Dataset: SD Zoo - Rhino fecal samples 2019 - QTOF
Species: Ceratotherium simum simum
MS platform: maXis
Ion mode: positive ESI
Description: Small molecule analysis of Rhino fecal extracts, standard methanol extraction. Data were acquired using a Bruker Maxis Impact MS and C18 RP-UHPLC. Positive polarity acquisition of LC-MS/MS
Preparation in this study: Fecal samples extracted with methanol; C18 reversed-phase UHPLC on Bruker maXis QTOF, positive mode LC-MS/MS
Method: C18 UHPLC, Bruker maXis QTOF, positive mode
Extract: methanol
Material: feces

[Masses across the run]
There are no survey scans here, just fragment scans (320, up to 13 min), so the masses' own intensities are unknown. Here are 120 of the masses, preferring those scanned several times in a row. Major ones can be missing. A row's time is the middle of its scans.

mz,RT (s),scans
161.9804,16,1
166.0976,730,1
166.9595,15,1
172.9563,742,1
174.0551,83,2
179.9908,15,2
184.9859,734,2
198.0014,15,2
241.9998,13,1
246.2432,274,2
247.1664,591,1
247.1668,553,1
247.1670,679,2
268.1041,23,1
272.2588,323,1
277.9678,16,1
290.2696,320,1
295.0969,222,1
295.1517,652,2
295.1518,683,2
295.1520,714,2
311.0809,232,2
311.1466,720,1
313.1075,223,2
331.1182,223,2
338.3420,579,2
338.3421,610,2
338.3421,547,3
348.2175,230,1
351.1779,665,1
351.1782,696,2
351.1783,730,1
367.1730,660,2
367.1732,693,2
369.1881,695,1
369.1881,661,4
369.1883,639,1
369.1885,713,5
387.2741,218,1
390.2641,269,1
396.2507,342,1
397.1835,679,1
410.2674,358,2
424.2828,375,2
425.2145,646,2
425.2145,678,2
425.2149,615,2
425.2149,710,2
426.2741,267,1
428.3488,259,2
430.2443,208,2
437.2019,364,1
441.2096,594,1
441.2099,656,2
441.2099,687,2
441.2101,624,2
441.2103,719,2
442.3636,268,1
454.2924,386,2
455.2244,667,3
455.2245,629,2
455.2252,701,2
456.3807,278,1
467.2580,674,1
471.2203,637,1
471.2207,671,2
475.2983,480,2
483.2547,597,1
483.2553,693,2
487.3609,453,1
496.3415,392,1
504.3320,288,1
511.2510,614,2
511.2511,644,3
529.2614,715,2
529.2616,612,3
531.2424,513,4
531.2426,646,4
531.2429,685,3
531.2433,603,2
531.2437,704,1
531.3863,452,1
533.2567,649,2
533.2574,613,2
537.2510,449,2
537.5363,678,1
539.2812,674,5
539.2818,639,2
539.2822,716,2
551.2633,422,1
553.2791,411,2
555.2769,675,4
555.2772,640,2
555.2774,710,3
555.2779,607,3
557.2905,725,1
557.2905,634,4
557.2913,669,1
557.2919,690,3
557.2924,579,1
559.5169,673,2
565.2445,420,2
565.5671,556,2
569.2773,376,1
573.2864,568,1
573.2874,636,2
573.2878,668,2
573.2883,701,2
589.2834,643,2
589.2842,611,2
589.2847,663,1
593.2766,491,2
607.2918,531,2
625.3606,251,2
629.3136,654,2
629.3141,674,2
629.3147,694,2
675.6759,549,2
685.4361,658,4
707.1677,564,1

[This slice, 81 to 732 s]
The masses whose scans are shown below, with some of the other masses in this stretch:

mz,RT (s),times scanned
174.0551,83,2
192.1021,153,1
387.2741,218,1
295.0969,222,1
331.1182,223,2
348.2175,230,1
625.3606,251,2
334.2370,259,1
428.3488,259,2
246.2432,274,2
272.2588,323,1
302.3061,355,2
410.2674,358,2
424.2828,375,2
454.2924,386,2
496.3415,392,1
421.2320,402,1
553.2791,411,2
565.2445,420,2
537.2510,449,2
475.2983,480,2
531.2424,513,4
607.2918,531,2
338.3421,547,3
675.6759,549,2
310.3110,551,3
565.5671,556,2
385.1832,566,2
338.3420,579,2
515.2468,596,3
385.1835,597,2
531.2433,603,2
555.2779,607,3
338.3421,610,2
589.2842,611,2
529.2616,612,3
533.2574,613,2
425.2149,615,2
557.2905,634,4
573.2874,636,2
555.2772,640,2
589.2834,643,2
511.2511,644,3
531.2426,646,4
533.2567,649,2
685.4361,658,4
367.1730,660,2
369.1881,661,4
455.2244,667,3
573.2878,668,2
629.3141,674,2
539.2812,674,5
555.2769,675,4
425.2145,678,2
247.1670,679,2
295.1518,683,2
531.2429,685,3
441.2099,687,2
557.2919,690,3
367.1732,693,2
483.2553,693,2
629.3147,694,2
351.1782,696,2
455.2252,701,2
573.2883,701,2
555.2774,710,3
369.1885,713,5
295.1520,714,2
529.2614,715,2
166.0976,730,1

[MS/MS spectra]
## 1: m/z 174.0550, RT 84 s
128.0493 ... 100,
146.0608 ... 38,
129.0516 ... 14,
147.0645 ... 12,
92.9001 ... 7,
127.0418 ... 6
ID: Ion formula C10H8NO2+; adduct and structure open. Class: Indoles and derivatives.
Fragment ions: 146.0608 = C9H8NO+ (CO lost) | 128.0493 = C9H6N+ (CH2O2 lost)

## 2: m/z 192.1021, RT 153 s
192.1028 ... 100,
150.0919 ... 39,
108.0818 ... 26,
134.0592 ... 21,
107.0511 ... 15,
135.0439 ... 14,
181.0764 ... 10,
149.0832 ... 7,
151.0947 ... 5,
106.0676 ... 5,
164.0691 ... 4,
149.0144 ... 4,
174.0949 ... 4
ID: Ion formula C11H14NO2+; adduct and structure open. Class: Pyridines and derivatives.
Fragment ions: 192.1028 = precursor | 150.0919 = C9H12NO+ (C2H2O lost) | 135.0439 = C8H7O2+ (C3H7N lost) | 134.0592 = C8H8NO+ (C3H6O lost) | 108.0818 = C7H10N+ (C4H4O2 lost)

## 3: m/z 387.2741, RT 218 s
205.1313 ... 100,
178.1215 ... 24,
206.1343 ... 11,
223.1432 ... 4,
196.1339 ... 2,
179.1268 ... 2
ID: Ion formula C20H36N4NaO2+; adduct and structure open.
Fragment ions: 205.1313 = C10H18N2NaO+

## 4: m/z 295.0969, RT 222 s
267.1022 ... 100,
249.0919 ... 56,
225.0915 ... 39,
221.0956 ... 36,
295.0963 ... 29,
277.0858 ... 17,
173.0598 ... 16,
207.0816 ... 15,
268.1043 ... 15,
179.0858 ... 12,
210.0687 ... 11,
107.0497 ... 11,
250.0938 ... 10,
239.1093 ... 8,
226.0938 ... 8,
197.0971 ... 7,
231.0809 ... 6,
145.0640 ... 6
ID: Ion formula C18H15O4+; adduct and structure open.
Fragment ions: 295.0963 = precursor | 277.0858 = C18H13O3+ (H2O lost) | 267.1022 = C17H15O3+ (CO lost) | 249.0919 = C17H13O2+ (CH2O2 lost) | 231.0809 = C17H11O+ (CH2O2 + H2O lost) | 225.0915 = C15H13O2+ (C3H2O2 lost) | 221.0956 = C16H13O+ (C2H2O3 lost) | 207.0816 = C15H11O+ (C3H4O3 lost) | 197.0971 = C14H13O+ (C4H2O3 lost) | 179.0858 = C14H11+ | 173.0598 = C11H9O2+ | 145.0640 = C10H9O+ | 107.0497 = C7H7O+

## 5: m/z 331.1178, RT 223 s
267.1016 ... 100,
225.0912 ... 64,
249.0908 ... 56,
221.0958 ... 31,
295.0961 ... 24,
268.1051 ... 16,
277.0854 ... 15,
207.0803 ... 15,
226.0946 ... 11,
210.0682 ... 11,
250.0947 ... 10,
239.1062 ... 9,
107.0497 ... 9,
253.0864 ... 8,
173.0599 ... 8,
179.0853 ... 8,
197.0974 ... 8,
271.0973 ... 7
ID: Ion C18H19O6+, likely [M+H]+ of C18H18O6; structure open.
Fragment ions: 295.0961 = C18H15O4+ (2 H2O lost) | 277.0854 = C18H13O3+ (3 H2O lost) | 271.0973 = C16H15O4+ (C2H4O2 lost) | 267.1016 = C17H15O3+ (CH2O2 + H2O lost) | 253.0864 = C16H13O3+ (C2H6O3 lost) | 249.0908 = C17H13O2+ | 239.1062 = C16H15O2+ (C2H4O4 lost) | 225.0912 = C15H13O2+ | 221.0958 = C16H13O+ | 207.0803 = C15H11O+ | 197.0974 = C14H13O+ | 179.0853 = C14H11+ | 173.0599 = C11H9O2+ | 107.0497 = C7H7O+

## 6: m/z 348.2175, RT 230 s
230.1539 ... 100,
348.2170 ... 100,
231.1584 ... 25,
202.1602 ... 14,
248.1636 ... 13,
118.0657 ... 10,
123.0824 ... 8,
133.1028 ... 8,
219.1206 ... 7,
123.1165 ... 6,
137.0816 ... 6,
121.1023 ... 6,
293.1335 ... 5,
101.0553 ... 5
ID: Ion formula C20H30NO4+; adduct and structure open.
Fragment ions: 348.2170 = precursor | 248.1636 = C15H22NO2+ | 230.1539 = C15H20NO+ | 202.1602 = C14H20N+ | 137.0816 = C5H13O4+ | 123.1165 = C9H15+ | 121.1023 = C9H13+ | 118.0657 = C8H8N+

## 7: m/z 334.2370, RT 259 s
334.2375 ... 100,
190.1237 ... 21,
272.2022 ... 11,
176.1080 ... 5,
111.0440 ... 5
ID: Ion formula C20H32NO3+; adduct and structure open.
Fragment ions: 334.2375 = precursor | 272.2022 = C18H26NO+ (C2H6O2 lost) | 190.1237 = C12H16NO+ | 176.1080 = C11H14NO+ | 111.0440 = C6H7O2+

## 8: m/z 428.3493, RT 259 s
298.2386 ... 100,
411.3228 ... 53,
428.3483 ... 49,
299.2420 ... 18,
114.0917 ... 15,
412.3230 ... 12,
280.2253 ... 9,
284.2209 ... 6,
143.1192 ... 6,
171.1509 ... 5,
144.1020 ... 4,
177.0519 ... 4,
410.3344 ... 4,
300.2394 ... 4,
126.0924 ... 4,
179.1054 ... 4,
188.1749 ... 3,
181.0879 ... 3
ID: Ion C23H46N3O4+, likely [M+H]+ of C23H45N3O4; structure open. Class: Fatty Acyls.
Candidates for C23H45N3O4 [M+H]+, with the chance of each: CC(=O)NCCCCNCCCNC(=O)CCCCCCCCCCCCC(=O)O (in silico) 0.20 | CC(=O)NCCCNCCCCNC(=O)CCCCCCCCCCCCC(=O)O (in silico) 0.04 | something else 0.76
Fragment ions: 428.3483 = precursor | 411.3228 = C23H43N2O4+ (NH3 lost) | 298.2386 = C17H32NO3+ | 284.2209 = C16H30NO3+ | 144.1020 = C7H14NO2+ | 143.1192 = C7H15N2O+ | 114.0917 = C6H12NO+

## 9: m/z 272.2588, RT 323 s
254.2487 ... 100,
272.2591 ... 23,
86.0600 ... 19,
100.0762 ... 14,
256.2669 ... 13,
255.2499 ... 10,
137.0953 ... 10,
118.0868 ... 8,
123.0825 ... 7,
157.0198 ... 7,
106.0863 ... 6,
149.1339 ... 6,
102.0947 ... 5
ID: Ion C16H34NO2+, likely [M+H]+ of C16H33NO2; structure open.
Candidates for C16H33NO2 [M+H]+, with the chance of each: CCCCCCCCCCCCN1CCOC(O)C1 (in silico) 0.11 | something else 0.89
Fragment ions: 272.2591 = precursor | 254.2487 = C16H32NO+ (H2O lost) | 149.1339 = C11H17+ | 137.0953 = C9H13O+ | 118.0868 = C5H12NO2+ | 106.0863 = C4H12NO2+ | 100.0762 = C5H10NO+ | 86.0600 = C4H8NO+

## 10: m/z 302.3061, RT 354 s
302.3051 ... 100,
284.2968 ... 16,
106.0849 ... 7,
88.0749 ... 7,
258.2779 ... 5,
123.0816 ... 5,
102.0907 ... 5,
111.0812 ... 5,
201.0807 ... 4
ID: Ion formula C18H40NO2+; adduct and structure open.
Fragment ions: 302.3051 = precursor | 284.2968 = C18H38NO+ (H2O lost) | 258.2779 = C16H36NO+ (C2H4O lost) | 111.0812 = C7H11O+

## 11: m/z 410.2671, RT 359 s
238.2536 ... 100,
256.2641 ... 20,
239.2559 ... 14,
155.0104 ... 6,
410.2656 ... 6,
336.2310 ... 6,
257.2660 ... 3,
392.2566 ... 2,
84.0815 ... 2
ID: [M+H]+ of LPE O-14:1, C19H40NO6P.
Fragment ions: 410.2656 = precursor | 336.2310 = C16H35NO4P+ (C3H6O2 lost) | 256.2641 = C16H34NO+ | 238.2536 = C16H32N+ | 155.0104 = C3H8O5P+

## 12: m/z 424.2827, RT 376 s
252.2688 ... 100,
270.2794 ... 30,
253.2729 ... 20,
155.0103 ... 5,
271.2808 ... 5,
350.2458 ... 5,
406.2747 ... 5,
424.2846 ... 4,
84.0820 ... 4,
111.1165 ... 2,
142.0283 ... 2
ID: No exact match. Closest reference: LPE O-16:1 ([M+H]+ 438.2979), shifted by -14.0157 (-CH2). (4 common, 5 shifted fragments) Likely C20H42NO6P, observed as [M+H]+. Likely change: one CH2 fewer (demethylated form or lower homolog). The formula is firmer than the structure.
Fragment ions: 424.2846 = precursor | 406.2747 = C20H41NO5P+ (H2O lost) | 350.2458 = C17H37NO4P+ (C3H6O2 lost) | 270.2794 = C17H36NO+ | 252.2688 = C17H34N+ | 155.0103 = C3H8O5P+ | 111.1165 = C8H15+ | 84.0820 = C5H10N+

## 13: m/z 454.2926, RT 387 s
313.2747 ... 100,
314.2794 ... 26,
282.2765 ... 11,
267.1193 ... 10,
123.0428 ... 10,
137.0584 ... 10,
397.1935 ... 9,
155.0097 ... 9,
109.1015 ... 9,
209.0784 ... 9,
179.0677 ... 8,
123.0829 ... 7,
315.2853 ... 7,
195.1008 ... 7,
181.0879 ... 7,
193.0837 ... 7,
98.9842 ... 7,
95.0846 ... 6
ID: [M+H]+ of LPE 16:0, C21H44NO7P (rule-based lipid annotation). The spectrum gives chain length, not branching or attachment site.
Fragment ions: 313.2747 = C19H37O3+ | 155.0097 = C3H8O5P+ | 109.1015 = C8H13+ | 98.9842 = H4O4P+ | 95.0846 = C7H11+

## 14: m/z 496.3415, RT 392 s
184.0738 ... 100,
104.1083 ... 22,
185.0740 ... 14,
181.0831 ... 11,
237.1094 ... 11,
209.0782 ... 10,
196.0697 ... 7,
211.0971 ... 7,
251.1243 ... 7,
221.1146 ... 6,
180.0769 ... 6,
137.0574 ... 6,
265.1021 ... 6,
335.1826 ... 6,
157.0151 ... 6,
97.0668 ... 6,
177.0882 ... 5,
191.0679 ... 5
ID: lysophosphatidylcholine; LPC 16:0; C24H50NO7P; [M+H]+.
Fragment ions: 211.0971 = C11H15O4+ | 184.0738 = C5H15NO4P+ | 104.1083 = C5H14NO+

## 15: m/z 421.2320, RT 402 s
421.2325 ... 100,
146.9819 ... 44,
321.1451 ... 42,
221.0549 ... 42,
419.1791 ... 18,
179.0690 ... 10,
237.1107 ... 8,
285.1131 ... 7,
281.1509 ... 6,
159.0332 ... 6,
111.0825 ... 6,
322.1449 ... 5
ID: Ion C18H39NaO7P+, likely [M+Na]+ of C18H39O7P; structure open.
Candidates for C18H39O7P [M+Na]+, with the chance of each: Tri(butoxyethyl)phosphate, CCCCOCCOP(=O)(OCCOCCCC)OCCOCCCC 0.16 | something else 0.84
Fragment ions: 421.2325 = precursor | 321.1451 = C12H27NaO6P+ | 281.1509 = C12H26O5P+ | 221.0549 = C6H15NaO5P+ | 146.9819 = C2H5NaO4P+

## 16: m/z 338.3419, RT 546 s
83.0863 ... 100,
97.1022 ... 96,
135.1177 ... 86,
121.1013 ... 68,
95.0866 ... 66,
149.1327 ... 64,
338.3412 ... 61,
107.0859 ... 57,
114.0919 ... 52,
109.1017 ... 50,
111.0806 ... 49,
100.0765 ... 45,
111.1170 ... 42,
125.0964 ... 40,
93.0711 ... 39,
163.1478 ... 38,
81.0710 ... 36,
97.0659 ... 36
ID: Ion formula C22H44NO+; adduct and structure open.
Fragment ions: 338.3412 = precursor | 163.1478 = C12H19+ | 149.1327 = C11H17+ | 135.1177 = C10H15+ | 125.0964 = C8H13O+ | 121.1013 = C9H13+ | 114.0919 = C6H12NO+ | 111.1170 = C8H15+ | 111.0806 = C7H11O+ | 109.1017 = C8H13+ | 107.0859 = C8H11+ | 100.0765 = C5H10NO+ | 97.1022 = C7H13+ | 97.0659 = C6H9O+ | 95.0866 = C7H11+ | 93.0711 = C7H9+ | 83.0863 = C6H11+ | 81.0710 = C6H9+

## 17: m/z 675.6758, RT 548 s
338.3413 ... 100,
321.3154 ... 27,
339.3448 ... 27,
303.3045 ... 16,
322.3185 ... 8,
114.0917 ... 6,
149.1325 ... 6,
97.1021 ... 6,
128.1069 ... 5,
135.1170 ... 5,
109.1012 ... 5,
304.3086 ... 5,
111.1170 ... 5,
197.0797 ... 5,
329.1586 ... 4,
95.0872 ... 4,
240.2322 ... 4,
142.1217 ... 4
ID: Ion formula C44H87N2O2+; adduct and structure open. Class: Fatty Acyls.
Fragment ions: 338.3413 = C22H44NO+ | 321.3154 = C22H41O+ | 303.3045 = C22H39+ | 149.1325 = C11H17+ | 135.1170 = C10H15+ | 128.1069 = C7H14NO+ | 114.0917 = C6H12NO+ | 111.1170 = C8H15+ | 109.1012 = C8H13+ | 97.1021 = C7H13+

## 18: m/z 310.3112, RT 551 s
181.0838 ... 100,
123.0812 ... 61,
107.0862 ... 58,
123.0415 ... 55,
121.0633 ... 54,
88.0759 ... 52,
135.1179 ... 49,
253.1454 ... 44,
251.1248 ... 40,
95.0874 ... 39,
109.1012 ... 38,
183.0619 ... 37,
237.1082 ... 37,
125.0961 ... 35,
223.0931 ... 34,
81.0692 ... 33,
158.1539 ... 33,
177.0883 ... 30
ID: Ion formula probably C20H40NO+. This scan alone may not settle the call.

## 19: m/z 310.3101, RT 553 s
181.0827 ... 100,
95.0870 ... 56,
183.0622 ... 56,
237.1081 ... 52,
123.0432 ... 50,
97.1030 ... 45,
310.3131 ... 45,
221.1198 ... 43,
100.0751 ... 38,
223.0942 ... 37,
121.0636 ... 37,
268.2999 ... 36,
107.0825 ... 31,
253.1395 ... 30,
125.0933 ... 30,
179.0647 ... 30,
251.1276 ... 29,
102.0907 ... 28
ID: Ion formula probably C20H40NO+. This scan alone may not settle the call. Some main peaks are unassigned, so the spectrum may be mixed.

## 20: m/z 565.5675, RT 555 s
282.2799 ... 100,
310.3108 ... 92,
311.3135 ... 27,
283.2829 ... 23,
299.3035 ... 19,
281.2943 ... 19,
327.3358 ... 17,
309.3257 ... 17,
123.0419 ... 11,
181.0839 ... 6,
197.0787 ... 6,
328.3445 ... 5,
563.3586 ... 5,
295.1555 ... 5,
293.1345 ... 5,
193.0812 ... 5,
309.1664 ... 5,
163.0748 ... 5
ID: [M+H]+ of C36H72N2O2; probably N-[2-(hexadecanoylamino)ethyl]octadecanamide, CCCCCCCCCCCCCCCCCC(=O)NCCNC(=O)CCCCCCCCCCCCCCC or a near isomer.
Fragment ions: 327.3358 = C20H43N2O+ | 310.3108 = C20H40NO+ | 309.3257 = C20H41N2+ | 282.2799 = C18H36NO+ | 281.2943 = C18H37N2+

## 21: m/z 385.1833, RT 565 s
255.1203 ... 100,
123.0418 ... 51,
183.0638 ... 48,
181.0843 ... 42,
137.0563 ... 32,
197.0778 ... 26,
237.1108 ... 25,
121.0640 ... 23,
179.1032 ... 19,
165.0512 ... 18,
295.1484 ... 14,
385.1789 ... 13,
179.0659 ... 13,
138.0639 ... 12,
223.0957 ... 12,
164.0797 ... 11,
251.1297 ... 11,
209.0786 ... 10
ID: Ion formula probably C17H30NaO8+.
Fragment ions: 251.1297 = C14H19O4+ | 179.1032 = C9H16NaO2+

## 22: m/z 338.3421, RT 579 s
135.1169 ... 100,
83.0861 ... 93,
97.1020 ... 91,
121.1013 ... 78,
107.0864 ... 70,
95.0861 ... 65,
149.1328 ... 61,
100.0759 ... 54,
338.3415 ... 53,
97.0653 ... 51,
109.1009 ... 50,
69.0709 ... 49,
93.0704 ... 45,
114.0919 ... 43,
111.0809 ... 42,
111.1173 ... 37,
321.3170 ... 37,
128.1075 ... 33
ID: Ion C22H44NO+, likely [M+H]+ of C22H43NO; structure open.
Fragment ions: 338.3415 = precursor | 321.3170 = C22H41O+ (NH3 lost) | 149.1328 = C11H17+ | 135.1169 = C10H15+ | 128.1075 = C7H14NO+ | 121.1013 = C9H13+ | 114.0919 = C6H12NO+ | 111.1173 = C8H15+ | 111.0809 = C7H11O+ | 109.1009 = C8H13+ | 107.0864 = C8H11+ | 100.0759 = C5H10NO+ | 97.1020 = C7H13+ | 97.0653 = C6H9O+ | 95.0861 = C7H11+ | 93.0704 = C7H9+ | 83.0861 = C6H11+ | 69.0709 = C5H9+

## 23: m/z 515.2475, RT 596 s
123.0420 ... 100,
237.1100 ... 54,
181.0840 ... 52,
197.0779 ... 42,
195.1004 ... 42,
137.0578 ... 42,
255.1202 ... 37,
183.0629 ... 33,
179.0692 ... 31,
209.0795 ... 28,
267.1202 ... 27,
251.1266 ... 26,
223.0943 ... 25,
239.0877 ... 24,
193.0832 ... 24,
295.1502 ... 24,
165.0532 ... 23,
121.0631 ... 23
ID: Ion formula probably C23H40NaO11+. This scan alone may not settle the call.
Fragment ions: 239.0877 = C10H16NaO5+

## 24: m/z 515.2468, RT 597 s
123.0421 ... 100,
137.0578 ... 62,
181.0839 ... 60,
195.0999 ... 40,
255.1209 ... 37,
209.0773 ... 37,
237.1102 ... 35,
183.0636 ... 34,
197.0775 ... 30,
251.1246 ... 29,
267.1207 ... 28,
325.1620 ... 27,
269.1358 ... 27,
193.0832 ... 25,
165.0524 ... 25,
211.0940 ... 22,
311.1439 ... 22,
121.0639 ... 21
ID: Ion formula probably C21H35N6O9+. This spectrum alone may not be enough to confirm it.
Fragment ions: 311.1439 = C11H23N2O8+

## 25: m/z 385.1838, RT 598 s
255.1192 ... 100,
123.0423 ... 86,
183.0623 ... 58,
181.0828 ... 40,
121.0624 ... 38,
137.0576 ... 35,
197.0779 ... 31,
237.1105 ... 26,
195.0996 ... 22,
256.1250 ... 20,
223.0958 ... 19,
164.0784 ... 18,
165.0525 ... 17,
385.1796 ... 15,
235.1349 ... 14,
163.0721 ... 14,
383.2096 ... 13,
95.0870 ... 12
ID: Ion formula probably C17H30NaO8+.
Fragment ions: 385.1796 = precursor | 163.0721 = C8H12NaO2+

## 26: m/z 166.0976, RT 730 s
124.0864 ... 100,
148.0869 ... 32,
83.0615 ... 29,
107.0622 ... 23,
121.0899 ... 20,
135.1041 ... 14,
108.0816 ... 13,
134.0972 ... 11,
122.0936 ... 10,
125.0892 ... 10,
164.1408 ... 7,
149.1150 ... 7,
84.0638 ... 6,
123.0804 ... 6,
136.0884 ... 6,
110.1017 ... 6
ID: Ion C8H12N3O+, likely [M+H]+ of C8H11N3O; structure open.
Fragment ions: 148.0869 = C8H10N3+ (H2O lost) | 124.0864 = C6H10N3+ (C2H2O lost) | 108.0816 = C7H10N+ (CH2N2O lost) | 83.0615 = C4H7N2+ (C4H5NO lost)

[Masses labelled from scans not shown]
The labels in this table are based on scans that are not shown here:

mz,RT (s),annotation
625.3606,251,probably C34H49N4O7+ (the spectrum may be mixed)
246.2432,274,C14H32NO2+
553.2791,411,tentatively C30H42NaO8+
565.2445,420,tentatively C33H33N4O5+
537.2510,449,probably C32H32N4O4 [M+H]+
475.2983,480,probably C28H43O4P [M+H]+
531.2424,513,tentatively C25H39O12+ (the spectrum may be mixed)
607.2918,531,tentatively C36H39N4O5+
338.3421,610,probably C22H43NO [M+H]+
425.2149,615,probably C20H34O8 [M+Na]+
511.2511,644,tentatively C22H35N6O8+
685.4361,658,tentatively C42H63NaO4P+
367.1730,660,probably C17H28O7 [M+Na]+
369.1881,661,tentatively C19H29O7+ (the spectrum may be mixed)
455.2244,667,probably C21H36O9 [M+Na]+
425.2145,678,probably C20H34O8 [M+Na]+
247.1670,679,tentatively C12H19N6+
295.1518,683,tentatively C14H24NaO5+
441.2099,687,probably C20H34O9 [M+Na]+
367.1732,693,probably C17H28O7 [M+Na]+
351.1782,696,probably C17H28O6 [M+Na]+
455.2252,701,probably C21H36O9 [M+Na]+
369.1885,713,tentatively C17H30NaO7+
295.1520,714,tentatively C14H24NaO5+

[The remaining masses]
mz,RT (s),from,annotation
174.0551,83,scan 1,C10H8NO2+
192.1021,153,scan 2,C11H14NO2+
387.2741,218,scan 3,C20H36N4NaO2+
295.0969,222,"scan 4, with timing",probably [M+H-2H2O]+ of the molecule that gives 331.1182 (C18H18O6)
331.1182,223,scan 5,probably C18H18O6 [M+H]+
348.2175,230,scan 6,C20H30NO4+
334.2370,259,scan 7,C20H32NO3+
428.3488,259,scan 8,probably C23H45N3O4 [M+H]+
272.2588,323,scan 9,probably C16H33NO2 [M+H]+
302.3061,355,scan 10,C18H40NO2+
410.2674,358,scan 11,"LPE O-14:1, C19H40NO6P [M+H]+"
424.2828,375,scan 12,probably C20H42NO6P [M+H]+
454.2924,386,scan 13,"LPE 16:0, C21H44NO7P [M+H]+"
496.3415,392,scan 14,"LPC 16:0, C24H50NO7P [M+H]+"
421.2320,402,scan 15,probably C18H39O7P [M+Na]+
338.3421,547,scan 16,C22H44NO+
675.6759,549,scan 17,C44H87N2O2+
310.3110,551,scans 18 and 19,tentatively C20H40NO+
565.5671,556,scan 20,"likely N-[2-(hexadecanoylamino)ethyl]octadecanamide or an isomer, C36H72N2O2 [M+H]+, usually a lab contaminant"
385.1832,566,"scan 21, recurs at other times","tentatively C17H30NaO8+ (perhaps background, or a peak's tail)"
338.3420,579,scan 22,probably C22H43NO [M+H]+
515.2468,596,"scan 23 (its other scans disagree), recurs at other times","tentatively C23H40NaO11+ (perhaps background, or a peak's tail)"
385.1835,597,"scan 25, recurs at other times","tentatively C17H30NaO8+ (perhaps background, or a peak's tail)"
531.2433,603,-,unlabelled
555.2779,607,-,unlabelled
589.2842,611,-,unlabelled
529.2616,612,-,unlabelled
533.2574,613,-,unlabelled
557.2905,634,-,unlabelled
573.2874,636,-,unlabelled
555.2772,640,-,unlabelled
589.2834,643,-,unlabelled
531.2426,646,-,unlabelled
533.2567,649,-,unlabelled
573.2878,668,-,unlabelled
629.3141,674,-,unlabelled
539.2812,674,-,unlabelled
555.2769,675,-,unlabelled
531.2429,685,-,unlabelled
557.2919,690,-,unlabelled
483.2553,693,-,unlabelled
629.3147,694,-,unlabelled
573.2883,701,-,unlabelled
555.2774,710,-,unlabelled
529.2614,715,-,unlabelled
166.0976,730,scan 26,probably C8H11N3O [M+H]+

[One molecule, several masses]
- At 223 s, 2 masses probably come from one molecule, C18H18O6: 331.1182 [M+H]+ and 295.0969 [M+H-2H2O]+.